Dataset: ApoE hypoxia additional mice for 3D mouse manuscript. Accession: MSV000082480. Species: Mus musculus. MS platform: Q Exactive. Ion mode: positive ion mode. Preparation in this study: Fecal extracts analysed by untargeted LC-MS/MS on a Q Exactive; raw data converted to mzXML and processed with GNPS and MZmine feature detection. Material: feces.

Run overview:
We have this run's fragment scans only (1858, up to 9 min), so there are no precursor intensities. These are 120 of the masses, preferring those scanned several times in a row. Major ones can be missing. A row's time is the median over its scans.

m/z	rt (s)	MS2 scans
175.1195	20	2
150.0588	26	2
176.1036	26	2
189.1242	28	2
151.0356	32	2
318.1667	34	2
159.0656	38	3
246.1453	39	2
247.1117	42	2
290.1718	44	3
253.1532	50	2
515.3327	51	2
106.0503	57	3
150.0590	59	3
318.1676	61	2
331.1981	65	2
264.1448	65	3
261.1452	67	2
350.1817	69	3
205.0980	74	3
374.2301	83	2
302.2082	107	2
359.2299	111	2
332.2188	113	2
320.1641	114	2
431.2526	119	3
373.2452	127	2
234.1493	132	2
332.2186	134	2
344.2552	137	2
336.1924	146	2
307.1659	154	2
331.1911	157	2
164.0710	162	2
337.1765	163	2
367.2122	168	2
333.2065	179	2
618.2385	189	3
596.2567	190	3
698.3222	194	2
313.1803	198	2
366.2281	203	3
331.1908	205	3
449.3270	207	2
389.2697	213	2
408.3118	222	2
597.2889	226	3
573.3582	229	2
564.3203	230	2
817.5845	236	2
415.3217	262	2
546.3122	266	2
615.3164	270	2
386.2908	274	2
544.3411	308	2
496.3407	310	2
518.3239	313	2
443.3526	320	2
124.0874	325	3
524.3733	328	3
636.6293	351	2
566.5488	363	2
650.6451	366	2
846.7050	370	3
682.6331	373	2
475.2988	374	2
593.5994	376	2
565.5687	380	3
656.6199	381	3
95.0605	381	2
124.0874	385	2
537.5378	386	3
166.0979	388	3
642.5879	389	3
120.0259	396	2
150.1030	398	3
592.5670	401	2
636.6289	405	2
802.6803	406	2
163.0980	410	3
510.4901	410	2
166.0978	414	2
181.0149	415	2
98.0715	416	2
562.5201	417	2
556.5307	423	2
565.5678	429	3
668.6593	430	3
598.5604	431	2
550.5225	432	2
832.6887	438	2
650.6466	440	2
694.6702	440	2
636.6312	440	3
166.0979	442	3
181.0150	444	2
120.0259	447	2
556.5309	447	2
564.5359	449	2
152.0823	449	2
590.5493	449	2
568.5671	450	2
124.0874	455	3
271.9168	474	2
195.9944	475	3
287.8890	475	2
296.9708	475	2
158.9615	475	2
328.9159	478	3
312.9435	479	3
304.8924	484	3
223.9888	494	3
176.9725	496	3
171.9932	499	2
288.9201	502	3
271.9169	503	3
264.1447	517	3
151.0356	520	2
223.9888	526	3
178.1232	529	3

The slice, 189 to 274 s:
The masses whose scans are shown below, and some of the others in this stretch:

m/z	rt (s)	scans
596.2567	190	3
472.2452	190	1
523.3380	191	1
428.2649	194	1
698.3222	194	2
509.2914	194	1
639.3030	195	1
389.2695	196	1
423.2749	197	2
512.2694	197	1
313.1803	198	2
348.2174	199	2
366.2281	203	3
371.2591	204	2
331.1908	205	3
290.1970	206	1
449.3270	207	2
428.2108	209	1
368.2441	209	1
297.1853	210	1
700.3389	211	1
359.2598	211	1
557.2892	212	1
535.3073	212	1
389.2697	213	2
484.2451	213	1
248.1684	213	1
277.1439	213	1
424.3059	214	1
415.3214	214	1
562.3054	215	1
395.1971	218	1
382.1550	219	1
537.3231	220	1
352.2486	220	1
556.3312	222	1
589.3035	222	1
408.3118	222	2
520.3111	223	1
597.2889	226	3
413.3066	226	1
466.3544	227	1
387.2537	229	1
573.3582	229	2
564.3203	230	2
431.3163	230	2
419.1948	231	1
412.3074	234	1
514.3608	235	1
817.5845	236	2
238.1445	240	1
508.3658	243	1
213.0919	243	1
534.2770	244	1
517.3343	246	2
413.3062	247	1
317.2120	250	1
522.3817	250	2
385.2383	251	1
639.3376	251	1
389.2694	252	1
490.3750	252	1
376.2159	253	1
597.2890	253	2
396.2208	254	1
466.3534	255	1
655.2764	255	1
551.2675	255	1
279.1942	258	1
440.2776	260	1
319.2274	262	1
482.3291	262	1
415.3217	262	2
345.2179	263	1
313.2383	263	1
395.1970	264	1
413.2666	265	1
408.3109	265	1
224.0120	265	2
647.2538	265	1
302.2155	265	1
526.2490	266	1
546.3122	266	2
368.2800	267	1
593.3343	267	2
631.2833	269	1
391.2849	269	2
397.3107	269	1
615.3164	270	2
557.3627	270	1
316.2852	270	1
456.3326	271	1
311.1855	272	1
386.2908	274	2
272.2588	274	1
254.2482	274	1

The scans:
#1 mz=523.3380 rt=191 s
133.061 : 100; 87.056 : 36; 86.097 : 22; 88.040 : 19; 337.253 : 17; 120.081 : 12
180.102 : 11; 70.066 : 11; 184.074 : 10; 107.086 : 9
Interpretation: Ion C28H47N2O7+, likely [M+H]+ of C28H46N2O7; structure open. Likely class: Steroids and steroid derivatives.
Annotated peaks:
180.102 = C10H14NO2+
133.061 = C4H9N2O3+
120.081 = C8H10N+
107.086 = C8H11+
88.040 = C3H6NO2+
87.056 = C3H7N2O+
86.097 = C5H12N+
70.066 = C4H8N+

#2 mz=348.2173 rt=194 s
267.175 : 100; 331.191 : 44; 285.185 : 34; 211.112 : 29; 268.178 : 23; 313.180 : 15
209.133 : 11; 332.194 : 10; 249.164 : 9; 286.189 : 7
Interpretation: Ion C20H30NO4+, likely [M+NH4]+ of C20H26O4; structure open.
Annotated peaks:
331.191 = C20H27O4+
313.180 = C20H25O3+
285.185 = C19H25O2+
267.175 = C19H23O+
249.164 = C19H21+
Chance of each structure for C20H26O4 [M+NH4]+:
15-Hydroxy-7-oxodehydroabietic acid, CC(C)(O)c1ccc2c(c1)C(=O)CC1C(C)(C(=O)O)CCCC21C 12%
C=C1C(=O)C23CCC4C(C)(C(=O)O)CCCC4(C)C2=CCC1(O)C3 5%
C=C1C(=O)C23CCC4C5(C)CCCC4(OC5=O)C2(C)CCC1(O)C3 4%
other 79%

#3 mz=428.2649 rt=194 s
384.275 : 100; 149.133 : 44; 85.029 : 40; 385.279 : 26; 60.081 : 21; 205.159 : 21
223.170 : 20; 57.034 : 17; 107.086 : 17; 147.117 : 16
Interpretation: Ion formula C22H38NO7+; adduct and structure open. This scan alone may not settle the call.
Annotated peaks:
384.275 = C21H38NO5+
223.170 = C14H23O2+
205.159 = C14H21O+
149.133 = C11H17+
147.117 = C11H15+
107.086 = C8H11+
85.029 = C4H5O2+
57.034 = C3H5O+

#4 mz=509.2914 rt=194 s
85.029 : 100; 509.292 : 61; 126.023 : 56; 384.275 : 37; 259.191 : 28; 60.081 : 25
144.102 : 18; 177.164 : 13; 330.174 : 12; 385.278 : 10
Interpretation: Ion C23H45N2O8S+, likely [M+H]+ of C23H44N2O8S; structure open. Likely class: Fatty Acyls.
Annotated peaks:
509.292 = C23H45N2O8S+ precursor
384.275 = C21H38NO5+
330.174 = C16H28NO4S+
259.191 = C14H27O4+
177.164 = C13H21+
144.102 = C7H14NO2+
126.023 = C2H8NO3S+
85.029 = C4H5O2+
60.081 = C3H10N+
Chance of each structure for C23H44N2O8S [M+H]+:
C[N+](C)(C)CC(CC(=O)[O-])OC(=O)CCCCCCCCCCCCC(=O)NCCS(=O)(=O)O (in silico) 22%
other 78%

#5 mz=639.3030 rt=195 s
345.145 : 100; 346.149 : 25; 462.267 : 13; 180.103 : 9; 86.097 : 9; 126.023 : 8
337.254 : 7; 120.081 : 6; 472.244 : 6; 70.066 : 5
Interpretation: Small ions: 120.081 C8H10N+, 86.097 C5H12N+, 70.066 C4H8N+.

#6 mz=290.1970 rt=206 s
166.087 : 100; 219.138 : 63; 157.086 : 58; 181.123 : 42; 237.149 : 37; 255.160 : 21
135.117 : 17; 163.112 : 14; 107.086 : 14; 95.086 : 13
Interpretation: Ion C14H28NO5+, likely [M+NH4]+ of C14H24O5; structure open.
Annotated peaks:
255.160 = C14H23O4+
237.149 = C14H21O3+
219.138 = C14H19O2+
181.123 = C11H17O2+
163.112 = C11H15O+
157.086 = C8H13O3+
135.117 = C10H15+
107.086 = C8H11+
95.086 = C7H11+

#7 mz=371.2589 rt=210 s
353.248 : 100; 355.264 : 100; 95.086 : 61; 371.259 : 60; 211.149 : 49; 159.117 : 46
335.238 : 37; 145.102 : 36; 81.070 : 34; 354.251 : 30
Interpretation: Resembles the [M+H-2H2O]+ spectrum of 3a,4b,7a-trihydroxy-5b-cholanoic acid (CC(CCC(=O)O)C1CCC2C3C(O)CC4C(O)C(O)CCC4(C)C3CCC12C, m/z 373.2737); the precursor differs by -H2. 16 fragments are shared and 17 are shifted. That gives C24H35O3+. Treat the relationship as a lead only.
Annotated peaks:
371.259 = C24H35O3+ precursor
353.248 = C24H33O2+
335.238 = C24H31O+
211.149 = C16H19+
159.117 = C12H15+
145.102 = C11H13+
95.086 = C7H11+

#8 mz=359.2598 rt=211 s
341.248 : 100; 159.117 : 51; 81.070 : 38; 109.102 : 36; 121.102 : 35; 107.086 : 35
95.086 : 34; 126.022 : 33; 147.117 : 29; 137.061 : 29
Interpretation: Small ions: 159.117 C12H15+, 147.117 C11H15+, 137.061 C8H9O2+, 121.102 C9H13+, 109.102 C8H13+, 107.086 C8H11+, 95.086 C7H11+, 81.070 C6H9+.

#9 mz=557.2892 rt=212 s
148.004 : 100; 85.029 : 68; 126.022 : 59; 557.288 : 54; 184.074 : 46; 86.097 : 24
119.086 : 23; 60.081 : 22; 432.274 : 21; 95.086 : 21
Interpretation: Small ions: 119.086 C9H11+, 95.086 C7H11+, 86.097 C5H12N+, 85.029 C4H5O2+, 60.081 C3H10N+. Commonly read as 85.029 (the acylcarnitine marker), though other structures fit.

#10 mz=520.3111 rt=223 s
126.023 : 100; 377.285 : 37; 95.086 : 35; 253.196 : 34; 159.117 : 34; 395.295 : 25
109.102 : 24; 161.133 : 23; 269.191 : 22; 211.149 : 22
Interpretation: Best ion formula, uncertain: C25H46NO10+. The call may need more than this one scan.
Annotated peaks:
269.191 = C19H25O+
253.196 = C19H25+
211.149 = C16H19+
161.133 = C12H17+
159.117 = C12H15+
109.102 = C8H13+
95.086 = C7H11+

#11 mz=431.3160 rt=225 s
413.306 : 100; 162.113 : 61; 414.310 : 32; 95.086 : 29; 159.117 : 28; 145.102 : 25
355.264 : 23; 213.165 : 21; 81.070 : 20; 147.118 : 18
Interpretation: Ion C27H43O4+, likely [M+H-2H2O]+ of C27H46O6; structure open. Likely class: Steroids and steroid derivatives.
Annotated peaks:
413.306 = C27H41O3+
355.264 = C24H35O2+
213.165 = C16H21+
159.117 = C12H15+
147.118 = C11H15+
145.102 = C11H13+
95.086 = C7H11+
81.070 = C6H9+
Chance of each structure:
CC(CCCC(C)(O)C(=O)O)C1CCC2C3C(O)CC4CC(O)CCC4(C)C3CC(O)C12C as [M+H-2H2O]+ 12%
CC(=CCCC(C)C1CCC2C3C(O)CC4CC(O)CCC4(C)C3CC(O)C12C)C(=O)O as [M+H-H2O]+ 4%
CC(CCC(O)C(C)C(=O)O)C1CCC2C3C(O)CC4CC(O)CCC4(C)C3CC(O)C12C as [M+H-2H2O]+ 3%
other 81%

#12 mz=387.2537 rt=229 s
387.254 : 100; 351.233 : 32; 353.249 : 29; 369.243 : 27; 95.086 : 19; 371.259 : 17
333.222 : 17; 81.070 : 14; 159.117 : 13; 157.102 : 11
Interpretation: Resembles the [M+H]+ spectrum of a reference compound (CC(CCC(=O)O)C1CCC2C3C(=O)CC4CC(=O)CCC4(C)C3CCC12C, m/z 389.2686); the precursor differs by -H2. 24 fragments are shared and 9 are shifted. So [M+H]+ of C24H34O4. The scaffold is a hypothesis.
Annotated peaks:
387.254 = C24H35O4+ precursor
369.243 = C24H33O3+
351.233 = C24H31O2+
333.222 = C24H29O+
159.117 = C12H15+
157.102 = C12H13+
95.086 = C7H11+
81.070 = C6H9+

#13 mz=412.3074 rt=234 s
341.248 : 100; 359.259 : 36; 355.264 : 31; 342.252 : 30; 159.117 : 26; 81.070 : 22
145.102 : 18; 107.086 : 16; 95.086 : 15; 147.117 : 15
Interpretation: Tentatively Norcholic acid, CC(CC(=O)O)C1CCC2C3C(O)CC4CC(O)CCC4(C)C3CC(O)C12C (C23H38O5, [M+NH4]+). Likely class: Steroids and steroid derivatives.
Annotated peaks:
359.259 = C23H35O3+
341.248 = C23H33O2+
159.117 = C12H15+
147.117 = C11H15+
145.102 = C11H13+
107.086 = C8H11+
95.086 = C7H11+
81.070 = C6H9+
Chance of each structure for C23H38O5 [M+NH4]+:
Norcholic acid, CC(CC(=O)O)C1CCC2C3C(O)CC4CC(O)CCC4(C)C3CC(O)C12C 51%
CC(CCC(=O)O)C1CCC2C1C(O)CC1C2C(O)CC2CC(O)CCC21C 8%
CC(CCC(=O)O)C1CCC2C3C(O)CC4CC(O)CCC4C3CC(O)C12C 5%
Noravicholic acid, CC(CC(=O)O)C1C(O)CC2C3C(O)CC4CC(O)CCC4(C)C3CCC21C 4%
CC(CCC(=O)O)C1C(O)CC2C1CCC1C2C(O)CC2CC(O)CCC21C 4%
other 28%

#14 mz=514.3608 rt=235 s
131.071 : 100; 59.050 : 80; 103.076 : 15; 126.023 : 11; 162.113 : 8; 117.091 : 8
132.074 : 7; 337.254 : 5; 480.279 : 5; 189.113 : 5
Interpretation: Best ion formula, uncertain: C24H52NO10+.
Annotated peaks:
189.113 = C9H17O4+
162.113 = C7H16NO3+
131.071 = C6H11O3+
117.091 = C6H13O2+
103.076 = C5H11O2+
59.050 = C3H7O+

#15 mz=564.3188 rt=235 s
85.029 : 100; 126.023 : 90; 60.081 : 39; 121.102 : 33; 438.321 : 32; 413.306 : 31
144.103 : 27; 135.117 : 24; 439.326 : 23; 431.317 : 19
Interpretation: Best ion formula, uncertain: C27H50NO9S+. This scan alone may not settle the call.
Annotated peaks:
439.326 = C26H47O3S+
438.321 = C25H44NO5+
135.117 = C10H15+
121.102 = C9H13+
85.029 = C4H5O2+

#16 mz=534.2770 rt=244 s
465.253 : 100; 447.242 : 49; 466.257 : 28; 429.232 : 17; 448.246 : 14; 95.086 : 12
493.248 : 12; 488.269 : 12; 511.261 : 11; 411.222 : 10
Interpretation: Small ions: 95.086 C7H11+.

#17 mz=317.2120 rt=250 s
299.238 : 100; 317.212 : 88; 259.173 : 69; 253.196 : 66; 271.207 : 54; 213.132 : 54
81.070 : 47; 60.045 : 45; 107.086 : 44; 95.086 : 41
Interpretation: Ion formula C20H29O3+; adduct and structure open.
Annotated peaks:
317.212 = C20H29O3+ precursor
271.207 = C19H27O+
253.196 = C19H25+
107.086 = C8H11+
95.086 = C7H11+
81.070 = C6H9+

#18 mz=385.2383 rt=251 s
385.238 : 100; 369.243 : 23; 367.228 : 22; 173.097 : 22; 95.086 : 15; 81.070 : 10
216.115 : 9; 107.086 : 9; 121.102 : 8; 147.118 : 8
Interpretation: Ion formula C24H33O4+; adduct and structure open.
Annotated peaks:
385.238 = C24H33O4+ precursor
367.228 = C24H31O3+
216.115 = C14H16O2+•
173.097 = C12H13O+
147.118 = C11H15+
121.102 = C9H13+
107.086 = C8H11+
95.086 = C7H11+
81.070 = C6H9+

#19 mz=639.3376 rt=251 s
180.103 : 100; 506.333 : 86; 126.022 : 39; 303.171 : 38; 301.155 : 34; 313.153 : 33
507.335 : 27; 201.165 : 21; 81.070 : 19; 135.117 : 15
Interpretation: Ion C29H55N2O9S2+, likely [M+NH4]+ of C29H51NO9S2; structure open.
Annotated peaks:
303.171 = C17H23N2O3+
301.155 = C17H21N2O3+
201.165 = C15H21+
180.103 = C10H14NO2+
135.117 = C10H15+
126.022 = C2H8NO3S+
81.070 = C6H9+

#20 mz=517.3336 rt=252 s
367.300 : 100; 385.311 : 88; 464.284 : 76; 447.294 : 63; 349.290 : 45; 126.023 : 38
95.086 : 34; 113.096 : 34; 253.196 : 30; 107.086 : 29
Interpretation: Best ion formula, uncertain: C26H49N2O6S+.
Annotated peaks:
464.284 = C26H42NO4S+
349.290 = C18H41N2O2S+
253.196 = C19H25+
126.023 = C2H8NO3S+
113.096 = C7H13O+
107.086 = C8H11+
95.086 = C7H11+

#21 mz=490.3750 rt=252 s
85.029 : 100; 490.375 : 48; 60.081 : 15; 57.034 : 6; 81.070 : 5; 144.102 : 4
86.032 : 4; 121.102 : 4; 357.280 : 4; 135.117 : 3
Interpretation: Best ion formula, uncertain: C26H52NO7+. The call may need more than this one scan.
Annotated peaks:
490.375 = C26H52NO7+ precursor
85.029 = C4H5O2+
81.070 = C6H9+
57.034 = C3H5O+

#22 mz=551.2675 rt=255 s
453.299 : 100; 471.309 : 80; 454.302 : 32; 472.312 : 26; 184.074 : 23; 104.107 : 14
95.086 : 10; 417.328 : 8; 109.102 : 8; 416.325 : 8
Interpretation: Best ion formula, uncertain: C27H44NaO8S+.
Annotated peaks:
471.309 = C27H44NaO5+
453.299 = C27H42NaO4+
109.102 = C8H13+
95.086 = C7H11+

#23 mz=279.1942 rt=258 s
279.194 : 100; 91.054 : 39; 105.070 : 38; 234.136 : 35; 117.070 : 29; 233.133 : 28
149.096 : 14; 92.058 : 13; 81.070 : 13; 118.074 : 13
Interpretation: Ion formula C20H24N+; adduct and structure open. Likely class: Dibenzocycloheptenes. The selected precursor is its M+1 isotope peak.

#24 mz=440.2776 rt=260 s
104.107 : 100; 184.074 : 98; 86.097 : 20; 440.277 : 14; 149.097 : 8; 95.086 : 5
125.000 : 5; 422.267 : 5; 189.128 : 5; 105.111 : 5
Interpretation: Fragments are those of a lysophosphatidylcholine. Mass fits LPC 12:0, C20H42NO7P, as [M+H]+. Branching and the place of the chain on the backbone are not determined.
Annotated peaks:
440.277 = C20H43NO7P+ precursor
422.267 = C20H41NO6P+
189.128 = C13H17O+
184.074 = C5H15NO4P+
149.097 = C10H13O+
125.000 = C2H6O4P+
104.107 = C5H14NO+
95.086 = C7H11+
86.097 = C5H12N+

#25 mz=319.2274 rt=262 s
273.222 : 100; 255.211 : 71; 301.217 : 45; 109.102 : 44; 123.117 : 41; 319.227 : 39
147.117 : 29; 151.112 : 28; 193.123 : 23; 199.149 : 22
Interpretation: Ion formula C20H31O3+; adduct and structure open. Likely class: Prenol lipids.
Annotated peaks:
319.227 = C20H31O3+ precursor
301.217 = C20H29O2+
273.222 = C19H29O+
255.211 = C19H27+
199.149 = C15H19+
193.123 = C12H17O2+
151.112 = C10H15O+
147.117 = C11H15+
123.117 = C9H15+
109.102 = C8H13+

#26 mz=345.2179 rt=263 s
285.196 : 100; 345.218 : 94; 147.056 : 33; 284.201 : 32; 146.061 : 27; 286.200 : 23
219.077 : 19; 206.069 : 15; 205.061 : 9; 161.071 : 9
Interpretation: Ion C20H29N2O3+, likely [M+H]+ of C20H28N2O3; structure open.
Annotated peaks:
345.218 = C20H29N2O3+ precursor
285.196 = C18H25N2O+
284.201 = C19H26NO+
219.077 = C11H11N2O3+
206.069 = C10H10N2O3+•
205.061 = C10H9N2O3+
161.071 = C9H9N2O+
147.056 = C8H7N2O+
146.061 = C9H8NO+

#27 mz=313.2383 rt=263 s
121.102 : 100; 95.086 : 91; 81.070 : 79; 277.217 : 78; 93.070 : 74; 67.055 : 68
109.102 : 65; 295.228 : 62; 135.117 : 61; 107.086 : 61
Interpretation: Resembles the [M+H-H2O]+ spectrum of FA 18:2;O3 (m/z 311.2217); the precursor differs by +H2. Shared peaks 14, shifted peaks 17. That gives C18H33O4+. Treat the relationship as a lead only.
Annotated peaks:
295.228 = C18H31O3+
277.217 = C18H29O2+
135.117 = C10H15+
121.102 = C9H13+
109.102 = C8H13+
107.086 = C8H11+
95.086 = C7H11+
93.070 = C7H9+
81.070 = C6H9+
67.055 = C5H7+

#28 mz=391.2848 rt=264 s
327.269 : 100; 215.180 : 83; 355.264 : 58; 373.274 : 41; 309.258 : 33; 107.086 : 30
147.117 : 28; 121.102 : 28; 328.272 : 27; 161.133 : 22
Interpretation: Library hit: 12-Ketolithocholic acid; C24H38O4; [M+H]+; CC(CCC(=O)O)C1CCC2C3CCC4CC(O)CCC4(C)C3CC(=O)C12C. Class: Steroids and steroid derivatives.
Annotated peaks:
373.274 = C24H37O3+
355.264 = C24H35O2+
327.269 = C23H35O+
309.258 = C23H33+
215.180 = C16H23+
161.133 = C12H17+
147.117 = C11H15+
121.102 = C9H13+
107.086 = C8H11+

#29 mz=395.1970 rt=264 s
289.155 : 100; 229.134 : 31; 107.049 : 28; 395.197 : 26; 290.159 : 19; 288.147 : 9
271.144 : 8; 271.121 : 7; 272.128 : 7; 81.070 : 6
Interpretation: Ion C23H27N2O4+, likely [M+H]+ of C23H26N2O4; structure open.
Annotated peaks:
395.197 = C23H27N2O4+ precursor
289.155 = C16H21N2O3+
272.128 = C16H18NO3+
271.144 = C16H19N2O2+
229.134 = C14H17N2O+
107.049 = C7H7O+
81.070 = C6H9+

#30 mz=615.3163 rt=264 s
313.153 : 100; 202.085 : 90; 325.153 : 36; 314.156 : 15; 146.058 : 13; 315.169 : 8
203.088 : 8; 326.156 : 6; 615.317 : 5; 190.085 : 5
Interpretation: [M+Na]+ of C33H44N4O6, probably Urobilinogen, CCC1=C(C)C(Cc2[nH]c(Cc3[nH]c(CC4NC(=O)C(C)=C4CC)c(C)c3CCC(=O)O)c(CCC(=O)O)c2C)NC1=O. Likely class: Tetrapyrroles and derivatives.
Annotated peaks:
615.317 = C33H44N4NaO6+ precursor
315.169 = C16H24N2NaO3+
202.085 = C10H13NNaO2+
190.085 = C9H13NNaO2+
146.058 = C7H9NNaO+
Chance of each structure for C33H44N4O6 [M+Na]+:
Urobilinogen, CCC1=C(C)C(Cc2[nH]c(Cc3[nH]c(CC4NC(=O)C(C)=C4CC)c(C)c3CCC(=O)O)c(CCC(=O)O)c2C)NC1=O 73%
CCC1=C(C)C(Cc2[nH]c(Cc3[nH]c(CC4NC(=O)C(CC)=C4C)c(C)c3CCC(=O)O)c(CCC(=O)O)c2C)NC1=O 8%
other 19%

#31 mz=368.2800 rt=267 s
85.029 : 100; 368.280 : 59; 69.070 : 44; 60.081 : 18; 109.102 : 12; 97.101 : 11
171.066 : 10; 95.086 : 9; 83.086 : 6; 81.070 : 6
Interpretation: acylcarnitine; CAR 14:2; C21H37NO4; [M+H]+.
Annotated peaks:
368.280 = C21H38NO4+ precursor
171.066 = C8H11O4+
109.102 = C8H13+
97.101 = C7H13+
95.086 = C7H11+
85.029 = C4H5O2+
83.086 = C6H11+
81.070 = C6H9+
69.070 = C5H9+
60.081 = C3H10N+

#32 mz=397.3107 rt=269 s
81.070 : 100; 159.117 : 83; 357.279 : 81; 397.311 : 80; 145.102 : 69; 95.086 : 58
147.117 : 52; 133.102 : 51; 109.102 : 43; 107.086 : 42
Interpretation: Ion formula C27H41O2+; adduct and structure open. Likely class: Steroids and steroid derivatives.
Annotated peaks:
397.311 = C27H41O2+ precursor
357.279 = C24H37O2+
159.117 = C12H15+
147.117 = C11H15+
145.102 = C11H13+
133.102 = C10H13+
109.102 = C8H13+
107.086 = C8H11+
95.086 = C7H11+
81.070 = C6H9+

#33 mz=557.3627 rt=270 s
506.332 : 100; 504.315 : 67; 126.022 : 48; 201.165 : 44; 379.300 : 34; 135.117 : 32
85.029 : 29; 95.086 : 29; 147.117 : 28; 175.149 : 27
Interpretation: Ion C29H53N2O6S+, likely [M+NH4]+ of C29H49NO6S; structure open. Likely class: Steroids and steroid derivatives.
Annotated peaks:
504.315 = C29H46NO4S+
201.165 = C15H21+
175.149 = C13H19+
147.117 = C11H15+
135.117 = C10H15+
126.022 = C2H8NO3S+
95.086 = C7H11+
85.029 = C4H5O2+

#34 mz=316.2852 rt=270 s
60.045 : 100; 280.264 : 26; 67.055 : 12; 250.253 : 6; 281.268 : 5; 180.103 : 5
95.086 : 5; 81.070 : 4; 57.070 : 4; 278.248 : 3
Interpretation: Ion formula C18H38NO3+; adduct and structure open.
Annotated peaks:
280.264 = C18H34NO+
250.253 = C17H32N+
95.086 = C7H11+
81.070 = C6H9+
67.055 = C5H7+
60.045 = C2H6NO+
57.070 = C4H9+

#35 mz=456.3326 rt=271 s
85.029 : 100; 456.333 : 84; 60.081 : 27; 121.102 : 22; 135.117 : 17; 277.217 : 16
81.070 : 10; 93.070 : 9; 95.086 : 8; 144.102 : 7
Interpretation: acylcarnitine; CAR 18:2;O2; C25H45NO6; [M+H]+.
Annotated peaks:
456.333 = C25H46NO6+ precursor
277.217 = C18H29O2+
144.102 = C7H14NO2+
135.117 = C10H15+
121.102 = C9H13+
95.086 = C7H11+
93.070 = C7H9+
85.029 = C4H5O2+
81.070 = C6H9+
60.081 = C3H10N+

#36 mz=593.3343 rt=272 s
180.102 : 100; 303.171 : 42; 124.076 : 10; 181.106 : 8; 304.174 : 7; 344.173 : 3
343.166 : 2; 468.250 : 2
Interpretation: Appears at about the same time as scan 30, and the two masses fit one molecule, C33H44N4O6, as [M+Na]+ there and [M+H]+ here. Tentatively Urobilinogen, CCC1=C(C)C(Cc2[nH]c(Cc3[nH]c(CC4NC(=O)C(C)=C4CC)c(C)c3CCC(=O)O)c(CCC(=O)O)c2C)NC1=O (C33H44N4O6, [M+H]+). Likely class: Tetrapyrroles and derivatives.
Annotated peaks:
303.171 = C17H23N2O3+
180.102 = C10H14NO2+
124.076 = C7H10NO+
Chance of each structure for C33H44N4O6 [M+H]+:
Urobilinogen, CCC1=C(C)C(Cc2[nH]c(Cc3[nH]c(CC4NC(=O)C(C)=C4CC)c(C)c3CCC(=O)O)c(CCC(=O)O)c2C)NC1=O 65%
CCC1=C(C)C(Cc2[nH]c(Cc3[nH]c(CC4NC(=O)C(CC)=C4C)c(C)c3CCC(=O)O)c(CCC(=O)O)c2C)NC1=O 6%
other 29%

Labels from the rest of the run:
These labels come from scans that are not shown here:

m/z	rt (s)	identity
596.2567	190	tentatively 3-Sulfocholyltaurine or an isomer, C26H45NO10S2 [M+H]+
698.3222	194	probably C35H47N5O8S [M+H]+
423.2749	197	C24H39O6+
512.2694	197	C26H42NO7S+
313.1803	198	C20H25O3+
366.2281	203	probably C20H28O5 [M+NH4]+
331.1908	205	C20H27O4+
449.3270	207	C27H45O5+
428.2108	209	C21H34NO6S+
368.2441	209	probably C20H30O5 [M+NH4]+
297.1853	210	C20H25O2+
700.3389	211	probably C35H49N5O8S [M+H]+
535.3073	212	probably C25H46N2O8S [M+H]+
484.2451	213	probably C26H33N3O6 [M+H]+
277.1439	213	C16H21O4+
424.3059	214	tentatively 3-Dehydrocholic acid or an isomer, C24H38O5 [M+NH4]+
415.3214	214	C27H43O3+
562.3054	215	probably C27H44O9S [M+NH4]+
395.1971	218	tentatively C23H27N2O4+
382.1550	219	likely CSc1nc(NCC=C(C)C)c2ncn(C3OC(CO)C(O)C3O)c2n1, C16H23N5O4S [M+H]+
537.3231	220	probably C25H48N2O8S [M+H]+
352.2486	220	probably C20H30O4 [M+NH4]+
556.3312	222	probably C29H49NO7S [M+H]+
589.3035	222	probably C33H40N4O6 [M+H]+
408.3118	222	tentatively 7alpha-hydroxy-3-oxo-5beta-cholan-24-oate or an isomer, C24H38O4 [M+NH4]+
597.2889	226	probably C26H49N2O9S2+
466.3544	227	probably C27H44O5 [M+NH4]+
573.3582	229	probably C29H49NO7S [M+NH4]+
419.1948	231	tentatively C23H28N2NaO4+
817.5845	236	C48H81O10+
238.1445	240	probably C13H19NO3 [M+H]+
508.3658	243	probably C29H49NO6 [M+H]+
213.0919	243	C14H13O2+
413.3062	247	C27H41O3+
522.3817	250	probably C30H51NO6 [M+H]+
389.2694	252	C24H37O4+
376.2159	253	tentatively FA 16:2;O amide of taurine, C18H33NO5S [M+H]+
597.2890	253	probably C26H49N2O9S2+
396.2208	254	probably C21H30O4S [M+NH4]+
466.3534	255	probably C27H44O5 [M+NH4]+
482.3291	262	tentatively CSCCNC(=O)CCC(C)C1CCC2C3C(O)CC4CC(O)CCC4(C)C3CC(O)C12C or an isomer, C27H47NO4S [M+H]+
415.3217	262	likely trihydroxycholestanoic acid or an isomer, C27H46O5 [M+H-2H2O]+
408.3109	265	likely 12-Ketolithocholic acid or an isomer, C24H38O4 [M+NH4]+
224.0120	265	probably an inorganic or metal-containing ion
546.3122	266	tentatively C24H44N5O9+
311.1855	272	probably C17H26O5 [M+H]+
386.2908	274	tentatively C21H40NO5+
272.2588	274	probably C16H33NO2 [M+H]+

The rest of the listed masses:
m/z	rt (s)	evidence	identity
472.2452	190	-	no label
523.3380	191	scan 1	probably C28H46N2O7 [M+H]+
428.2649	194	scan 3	probably C22H38NO7+
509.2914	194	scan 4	probably C23H44N2O8S [M+H]+
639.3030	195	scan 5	no label
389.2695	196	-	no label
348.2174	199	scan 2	probably C20H26O4 [M+NH4]+
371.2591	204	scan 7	C24H35O3+
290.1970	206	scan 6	probably C14H24O5 [M+NH4]+
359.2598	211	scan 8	no label
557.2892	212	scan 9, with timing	probably [M+Na]+ of the molecule that gives 535.3073 (C25H46N2O8S)
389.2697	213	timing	probably [M+H-H2O]+ of the molecule that gives 424.3059 (tentatively 3-Dehydrocholic acid or an isomer)
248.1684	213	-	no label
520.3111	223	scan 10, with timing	tentatively C25H46NO10+, though it may just be [M+H-2H2O]+ of the molecule that gives 556.3312 (C29H49NO7S)
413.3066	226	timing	probably [M+H-2H2O]+ of the molecule that gives 466.3544 (C27H44O5)
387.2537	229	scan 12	probably C24H34O4 [M+H]+
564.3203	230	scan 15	tentatively C27H50NO9S+
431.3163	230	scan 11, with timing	probably [M+H-H2O]+ of the molecule that gives 466.3544 (C27H44O5)
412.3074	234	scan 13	tentatively Norcholic acid, C23H38O5 [M+NH4]+
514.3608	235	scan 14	tentatively C24H52NO10+
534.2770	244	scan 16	no label
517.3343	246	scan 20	tentatively C26H49N2O6S+
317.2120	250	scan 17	C20H29O3+
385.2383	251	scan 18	C24H33O4+
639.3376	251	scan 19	probably C29H51NO9S2 [M+NH4]+
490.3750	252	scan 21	tentatively C26H52NO7+
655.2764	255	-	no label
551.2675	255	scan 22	tentatively C27H44NaO8S+
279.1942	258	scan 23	perhaps an isotope peak of C20H24N+
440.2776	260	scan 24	LPC 12:0, C20H42NO7P [M+H]+
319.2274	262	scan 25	C20H31O3+
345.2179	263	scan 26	probably C20H28N2O3 [M+H]+
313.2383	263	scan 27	C18H33O4+
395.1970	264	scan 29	probably C23H26N2O4 [M+H]+
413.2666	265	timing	probably [M+Na]+ of the molecule that gives 408.3109 (likely 12-Ketolithocholic acid or an isomer)
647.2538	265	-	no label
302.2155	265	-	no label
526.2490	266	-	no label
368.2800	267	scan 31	CAR 14:2, C21H37NO4 [M+H]+
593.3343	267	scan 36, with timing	probably [M+H]+ of the molecule that gives 615.3164 (likely Urobilinogen)
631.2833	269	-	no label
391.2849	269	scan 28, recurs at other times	putatively 12-Ketolithocholic acid, C24H38O4 [M+H]+ (perhaps background, or a peak's tail)
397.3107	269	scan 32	C27H41O2+
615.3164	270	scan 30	likely Urobilinogen, C33H44N4O6 [M+Na]+
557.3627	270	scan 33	probably C29H49NO6S [M+NH4]+
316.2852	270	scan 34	C18H38NO3+
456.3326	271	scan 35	CAR 18:2;O2, C25H45NO6 [M+H]+
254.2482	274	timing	probably [M+H-H2O]+ of the molecule that gives 272.2588 (C16H33NO2)

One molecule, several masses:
- At 212 s, 2 masses probably come from one molecule, C25H46N2O8S: 535.3073 [M+H]+ and 557.2892 [M+Na]+.
- At 214 s, 2 masses probably come from one molecule, tentatively 3-Dehydrocholic acid or an isomer (C24H38O5): 424.3059 [M+NH4]+ and 389.2697 [M+H-H2O]+.
- At 227 s, 3 masses probably come from one molecule, C27H44O5: 466.3544 [M+NH4]+, 431.3163 [M+H-H2O]+ and 413.3066 [M+H-2H2O]+.
- At 265 s, 2 masses probably come from one molecule, likely 12-Ketolithocholic acid or an isomer (C24H38O4): 408.3109 [M+NH4]+ and 413.2666 [M+Na]+.
- At 270 s, 2 masses probably come from one molecule, likely Urobilinogen (C33H44N4O6): 615.3164 [M+Na]+ and 593.3343 [M+H]+.
- At 274 s, 2 masses probably come from one molecule, C16H33NO2: 272.2588 [M+H]+ and 254.2482 [M+H-H2O]+.